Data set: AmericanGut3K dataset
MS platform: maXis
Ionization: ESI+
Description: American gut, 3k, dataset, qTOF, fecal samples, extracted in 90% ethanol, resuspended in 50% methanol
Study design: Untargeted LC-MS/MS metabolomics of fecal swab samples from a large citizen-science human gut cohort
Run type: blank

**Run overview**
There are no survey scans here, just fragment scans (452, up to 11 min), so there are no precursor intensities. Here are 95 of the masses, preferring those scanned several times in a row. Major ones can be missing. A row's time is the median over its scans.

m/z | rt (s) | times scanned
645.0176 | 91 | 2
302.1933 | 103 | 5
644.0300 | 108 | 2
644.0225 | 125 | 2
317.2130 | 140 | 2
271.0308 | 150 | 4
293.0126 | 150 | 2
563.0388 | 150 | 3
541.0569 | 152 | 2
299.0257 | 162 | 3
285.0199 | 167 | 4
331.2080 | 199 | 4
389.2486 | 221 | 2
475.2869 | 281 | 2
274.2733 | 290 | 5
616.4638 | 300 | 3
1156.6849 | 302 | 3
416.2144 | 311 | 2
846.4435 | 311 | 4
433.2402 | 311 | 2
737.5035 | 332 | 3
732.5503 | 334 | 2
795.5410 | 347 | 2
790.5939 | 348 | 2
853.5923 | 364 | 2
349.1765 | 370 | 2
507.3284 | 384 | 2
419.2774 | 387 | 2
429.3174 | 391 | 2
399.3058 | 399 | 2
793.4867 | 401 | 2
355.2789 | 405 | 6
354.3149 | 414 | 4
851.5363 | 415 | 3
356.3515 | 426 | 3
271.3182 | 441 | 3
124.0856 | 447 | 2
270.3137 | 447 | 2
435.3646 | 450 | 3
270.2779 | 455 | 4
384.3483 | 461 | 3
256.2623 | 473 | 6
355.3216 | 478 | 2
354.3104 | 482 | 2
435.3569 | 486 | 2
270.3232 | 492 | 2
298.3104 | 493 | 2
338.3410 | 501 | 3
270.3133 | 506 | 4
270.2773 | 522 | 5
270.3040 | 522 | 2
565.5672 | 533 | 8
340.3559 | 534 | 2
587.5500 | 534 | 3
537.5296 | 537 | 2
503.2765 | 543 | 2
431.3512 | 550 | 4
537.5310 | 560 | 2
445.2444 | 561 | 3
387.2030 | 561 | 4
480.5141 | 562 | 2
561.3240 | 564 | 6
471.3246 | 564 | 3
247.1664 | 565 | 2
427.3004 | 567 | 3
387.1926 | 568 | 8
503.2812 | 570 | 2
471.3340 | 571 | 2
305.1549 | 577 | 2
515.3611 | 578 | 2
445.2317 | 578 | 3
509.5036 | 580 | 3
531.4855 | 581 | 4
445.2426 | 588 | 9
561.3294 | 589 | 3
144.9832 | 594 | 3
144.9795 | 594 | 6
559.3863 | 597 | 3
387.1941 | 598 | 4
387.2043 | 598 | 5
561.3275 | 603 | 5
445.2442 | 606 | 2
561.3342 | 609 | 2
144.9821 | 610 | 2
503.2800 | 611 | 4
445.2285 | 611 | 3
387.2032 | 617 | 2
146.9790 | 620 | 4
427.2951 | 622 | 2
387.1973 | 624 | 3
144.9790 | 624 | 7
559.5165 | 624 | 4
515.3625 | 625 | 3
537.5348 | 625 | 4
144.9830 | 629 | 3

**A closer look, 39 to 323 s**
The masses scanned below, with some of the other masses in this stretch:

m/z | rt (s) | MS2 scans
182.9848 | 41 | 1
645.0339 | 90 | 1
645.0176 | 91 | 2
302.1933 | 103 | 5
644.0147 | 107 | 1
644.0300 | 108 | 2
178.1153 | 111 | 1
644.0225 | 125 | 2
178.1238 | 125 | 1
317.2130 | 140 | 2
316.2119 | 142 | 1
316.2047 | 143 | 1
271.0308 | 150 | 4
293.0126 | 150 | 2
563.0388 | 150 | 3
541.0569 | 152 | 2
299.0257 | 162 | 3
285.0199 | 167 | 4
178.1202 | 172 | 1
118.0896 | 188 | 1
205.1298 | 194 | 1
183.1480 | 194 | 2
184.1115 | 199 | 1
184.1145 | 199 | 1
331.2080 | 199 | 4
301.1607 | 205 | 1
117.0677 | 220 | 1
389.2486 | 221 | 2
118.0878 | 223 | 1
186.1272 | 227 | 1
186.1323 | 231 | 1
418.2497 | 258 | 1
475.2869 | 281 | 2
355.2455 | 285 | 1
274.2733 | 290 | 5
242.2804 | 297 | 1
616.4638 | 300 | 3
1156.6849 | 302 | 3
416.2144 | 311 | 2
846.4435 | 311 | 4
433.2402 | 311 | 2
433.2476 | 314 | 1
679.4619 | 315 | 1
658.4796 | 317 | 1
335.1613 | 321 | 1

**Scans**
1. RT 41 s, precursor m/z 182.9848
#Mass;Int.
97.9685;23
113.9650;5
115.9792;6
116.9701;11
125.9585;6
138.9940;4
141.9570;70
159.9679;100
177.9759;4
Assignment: Likely inorganic or metal-containing ion. Estimated probability 0.80.

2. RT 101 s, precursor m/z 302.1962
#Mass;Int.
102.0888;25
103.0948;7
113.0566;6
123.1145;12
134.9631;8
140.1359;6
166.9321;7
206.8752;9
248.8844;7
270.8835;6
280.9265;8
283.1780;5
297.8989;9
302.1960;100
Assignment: Ion formula probably C15H28NO5+. A better scan would help confirm this.

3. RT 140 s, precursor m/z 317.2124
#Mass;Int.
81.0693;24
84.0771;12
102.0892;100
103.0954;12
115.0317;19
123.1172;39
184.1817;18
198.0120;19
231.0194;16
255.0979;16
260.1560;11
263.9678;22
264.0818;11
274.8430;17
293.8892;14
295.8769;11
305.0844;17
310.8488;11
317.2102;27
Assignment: Small ions: 123.1172 C9H15+, 81.0693 C6H9+. No confident formula. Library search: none.

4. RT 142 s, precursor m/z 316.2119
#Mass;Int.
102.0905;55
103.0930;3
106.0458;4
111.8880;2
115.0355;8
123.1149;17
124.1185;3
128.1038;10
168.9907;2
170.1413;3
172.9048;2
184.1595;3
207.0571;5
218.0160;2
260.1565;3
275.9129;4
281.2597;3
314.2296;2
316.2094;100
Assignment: Tentatively COC(=O)CCC(=O)OCCN1C(C)(C)CC(O)CC1(C)C (C16H29NO5, [M+H]+). A better scan would help confirm this. Estimated probability 0.52.
Peak formulas, by exact mass:
- 102.0905 = C5H12NO+
- 316.2094 = C16H30NO5+ (precursor)
Chance of each structure for C16H29NO5 [M+H]+:
- COC(=O)CCC(=O)OCCN1C(C)(C)CC(O)CC1(C)C 0.52
- C=C(CC(=O)OC)OOCCN1C(C)(C)CC(O)CC1(C)C 0.03
- not listed 0.45

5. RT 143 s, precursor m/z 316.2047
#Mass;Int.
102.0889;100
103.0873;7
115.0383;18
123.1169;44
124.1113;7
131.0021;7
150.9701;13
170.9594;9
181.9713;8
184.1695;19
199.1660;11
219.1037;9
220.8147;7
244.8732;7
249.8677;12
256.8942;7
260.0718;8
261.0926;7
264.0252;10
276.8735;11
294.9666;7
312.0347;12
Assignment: Small ions: 124.1113 C8H14N+, 123.1169 C9H15+, 115.0383 C5H7O3+, 103.0873 C4H11N2O+. No confident formula. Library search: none.

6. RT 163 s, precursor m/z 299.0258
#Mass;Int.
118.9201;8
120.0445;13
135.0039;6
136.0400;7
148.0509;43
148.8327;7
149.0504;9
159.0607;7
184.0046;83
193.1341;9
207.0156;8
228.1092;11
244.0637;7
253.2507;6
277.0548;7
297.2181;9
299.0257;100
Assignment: Ion C10H11N4O3S2+, likely [M+H]+ of C10H10N4O3S2; structure open. Estimated probability 0.70.
Peak formulas, by exact mass:
- 120.0445 = C7H6NO+
- 135.0039 = C3H7N2S2+
- 136.0400 = C7H6NO2+
- 148.0509 = C7H6N3O+
- 184.0046 = C5H4N4O2S+•
- 299.0257 = C10H11N4O3S2+ (precursor)
Chance of each structure for C10H10N4O3S2 [M+H]+:
- Cc1nnc(NS(=O)(=O)c2ccc(NC=O)cc2)s1 (in silico) 0.09
- 4-[(5-methyl-1,3,4-thiadiazol-2-yl)sulfamoyl]benzamide, Cc1nnc(NS(=O)(=O)c2ccc(C(N)=O)cc2)s1 0.04
- not listed 0.87

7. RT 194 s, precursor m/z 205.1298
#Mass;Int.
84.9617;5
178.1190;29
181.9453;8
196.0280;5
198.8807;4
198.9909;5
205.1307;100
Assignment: Ion formula probably C10H18N2NaO+. A better scan would help confirm this. Estimated probability 0.84.
Peak formulas, by exact mass:
- 178.1190 = C9H17NNaO+ (HCN lost)
- 205.1307 = C10H18N2NaO+ (precursor)

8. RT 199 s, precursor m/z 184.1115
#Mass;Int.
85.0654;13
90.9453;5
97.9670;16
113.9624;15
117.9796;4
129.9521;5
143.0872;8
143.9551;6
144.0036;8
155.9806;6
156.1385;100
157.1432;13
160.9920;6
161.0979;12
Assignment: No confident formula. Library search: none.

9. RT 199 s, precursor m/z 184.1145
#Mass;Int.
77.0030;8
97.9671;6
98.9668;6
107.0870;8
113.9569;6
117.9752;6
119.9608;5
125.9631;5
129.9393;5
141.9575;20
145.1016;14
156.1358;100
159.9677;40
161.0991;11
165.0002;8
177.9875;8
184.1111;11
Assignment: Likely inorganic or metal-containing ion. A better scan would help confirm this. Estimated probability 0.78.

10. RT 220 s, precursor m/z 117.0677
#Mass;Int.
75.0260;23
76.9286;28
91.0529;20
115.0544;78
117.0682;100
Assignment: Ion formula probably C7H10Na+. A better scan would help confirm this.

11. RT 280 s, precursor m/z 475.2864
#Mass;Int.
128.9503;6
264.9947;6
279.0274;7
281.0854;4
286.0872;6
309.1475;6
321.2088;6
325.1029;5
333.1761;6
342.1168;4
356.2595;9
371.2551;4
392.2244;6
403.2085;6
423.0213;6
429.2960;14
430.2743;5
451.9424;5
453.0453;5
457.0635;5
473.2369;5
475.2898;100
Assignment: Ion formula probably C28H43O4S+. A better scan would help confirm this.

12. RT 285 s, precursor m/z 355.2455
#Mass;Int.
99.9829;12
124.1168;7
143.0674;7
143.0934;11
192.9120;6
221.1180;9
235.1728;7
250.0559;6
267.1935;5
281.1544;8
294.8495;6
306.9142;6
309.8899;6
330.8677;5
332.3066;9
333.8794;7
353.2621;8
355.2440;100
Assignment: Ion formula probably C18H36NaO5+. Another ion of the same compound would help confirm this.

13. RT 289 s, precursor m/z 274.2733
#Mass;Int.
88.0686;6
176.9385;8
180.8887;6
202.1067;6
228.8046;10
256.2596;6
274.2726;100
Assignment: Ion formula probably C16H36NO2+.

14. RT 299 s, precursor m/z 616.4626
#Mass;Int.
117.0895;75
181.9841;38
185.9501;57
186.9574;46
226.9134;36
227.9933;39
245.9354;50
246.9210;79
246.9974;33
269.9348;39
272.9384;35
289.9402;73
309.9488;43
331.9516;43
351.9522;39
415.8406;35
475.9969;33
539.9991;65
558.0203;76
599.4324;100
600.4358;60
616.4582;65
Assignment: Ion formula probably C30H66NO11+. A better scan would help confirm this. Some main peaks are unassigned, so the spectrum may be mixed.

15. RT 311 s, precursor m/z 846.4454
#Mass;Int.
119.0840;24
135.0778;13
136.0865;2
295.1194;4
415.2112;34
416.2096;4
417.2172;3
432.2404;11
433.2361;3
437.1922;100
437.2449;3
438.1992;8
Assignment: Ion formula probably C48H64NO12+. Another ion of the same compound would help confirm this. Estimated probability 0.69.
Peak formulas, by exact mass:
- 415.2112 = C24H31O6+
- 432.2404 = C17H38NO11+
- 437.1922 = C26H29O6+

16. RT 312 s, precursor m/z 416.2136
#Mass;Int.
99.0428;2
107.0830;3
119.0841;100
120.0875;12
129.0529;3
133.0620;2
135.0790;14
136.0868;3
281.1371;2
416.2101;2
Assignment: Ion formula probably C17H30N5O7+. This spectrum alone may not be enough to confirm it.

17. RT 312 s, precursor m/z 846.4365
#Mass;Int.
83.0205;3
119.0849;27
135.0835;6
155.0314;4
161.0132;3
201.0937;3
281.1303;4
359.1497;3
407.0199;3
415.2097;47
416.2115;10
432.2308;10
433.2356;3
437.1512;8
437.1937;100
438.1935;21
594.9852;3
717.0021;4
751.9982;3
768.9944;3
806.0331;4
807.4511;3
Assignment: Ion formula probably C48H64NO12+. Another ion of the same compound would help confirm this. Estimated probability 0.72.
Peak formulas, by exact mass:
- 119.0849 = C9H11+
- 415.2097 = C24H31O6+
- 432.2308 = C31H30NO+
- 437.1512 = C32H21O2+
- 437.1937 = C26H29O6+
- 438.1935 = C18H32NO11+

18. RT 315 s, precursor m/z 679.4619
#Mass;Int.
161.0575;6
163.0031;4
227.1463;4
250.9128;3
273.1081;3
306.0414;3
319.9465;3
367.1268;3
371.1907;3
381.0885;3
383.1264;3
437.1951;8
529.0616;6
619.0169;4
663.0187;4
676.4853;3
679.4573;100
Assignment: Ion formula probably C33H68NaO12+. Another ion of the same compound would help confirm this.

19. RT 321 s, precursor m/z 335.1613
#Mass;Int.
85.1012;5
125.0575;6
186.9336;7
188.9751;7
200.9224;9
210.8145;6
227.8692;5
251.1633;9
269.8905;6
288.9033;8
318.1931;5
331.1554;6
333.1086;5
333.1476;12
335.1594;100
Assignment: Ion formula probably C20H24NaO3+. Another ion of the same compound would help confirm this.

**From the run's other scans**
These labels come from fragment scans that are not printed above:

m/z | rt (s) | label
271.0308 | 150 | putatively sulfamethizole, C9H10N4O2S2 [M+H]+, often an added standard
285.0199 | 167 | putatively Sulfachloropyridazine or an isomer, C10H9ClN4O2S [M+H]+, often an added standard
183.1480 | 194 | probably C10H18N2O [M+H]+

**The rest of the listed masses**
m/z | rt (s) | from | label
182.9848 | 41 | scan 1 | probably an inorganic or metal-containing ion
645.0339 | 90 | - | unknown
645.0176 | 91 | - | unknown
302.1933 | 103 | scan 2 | tentatively C15H28NO5+
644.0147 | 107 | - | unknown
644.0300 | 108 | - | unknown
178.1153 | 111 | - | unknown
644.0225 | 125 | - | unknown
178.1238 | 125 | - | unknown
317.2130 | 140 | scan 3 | unknown
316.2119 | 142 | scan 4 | tentatively COC(=O)CCC(=O)OCCN1C(C)(C)CC(O)CC1(C)C, C16H29NO5 [M+H]+, usually a lab contaminant
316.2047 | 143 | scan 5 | unknown
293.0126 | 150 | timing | probably [M+Na]+ of the molecule that gives 271.0308 (putatively sulfamethizole), often an added standard
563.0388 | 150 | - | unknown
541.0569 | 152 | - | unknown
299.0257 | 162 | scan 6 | probably C10H10N4O3S2 [M+H]+
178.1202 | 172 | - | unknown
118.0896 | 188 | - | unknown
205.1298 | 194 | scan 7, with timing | probably [M+Na]+ of the molecule that gives 183.1480 (C10H18N2O)
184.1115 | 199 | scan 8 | unknown
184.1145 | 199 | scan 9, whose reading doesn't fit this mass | unknown
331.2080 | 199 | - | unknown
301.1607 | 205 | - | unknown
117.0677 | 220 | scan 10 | tentatively C7H10Na+
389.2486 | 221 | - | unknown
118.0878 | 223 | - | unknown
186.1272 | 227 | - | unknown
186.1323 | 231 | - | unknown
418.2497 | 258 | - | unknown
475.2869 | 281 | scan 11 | tentatively C28H43O4S+
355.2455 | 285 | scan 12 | tentatively C18H36NaO5+
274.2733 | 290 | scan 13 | tentatively C16H36NO2+
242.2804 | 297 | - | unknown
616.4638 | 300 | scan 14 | tentatively C30H66NO11+ (the spectrum may be mixed)
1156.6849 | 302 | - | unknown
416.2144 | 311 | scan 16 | tentatively C17H30N5O7+
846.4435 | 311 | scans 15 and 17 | tentatively C48H64NO12+
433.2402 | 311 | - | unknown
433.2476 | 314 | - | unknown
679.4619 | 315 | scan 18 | tentatively C33H68NaO12+
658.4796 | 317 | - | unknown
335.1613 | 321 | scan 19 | tentatively C20H24NaO3+

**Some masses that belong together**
- At 150 s, 2 masses probably come from one molecule, putatively sulfamethizole (C9H10N4O2S2), often an added standard: 271.0308 [M+H]+ and 293.0126 [M+Na]+.
- At 194 s, 2 masses probably come from one molecule, C10H18N2O: 183.1480 [M+H]+ and 205.1298 [M+Na]+.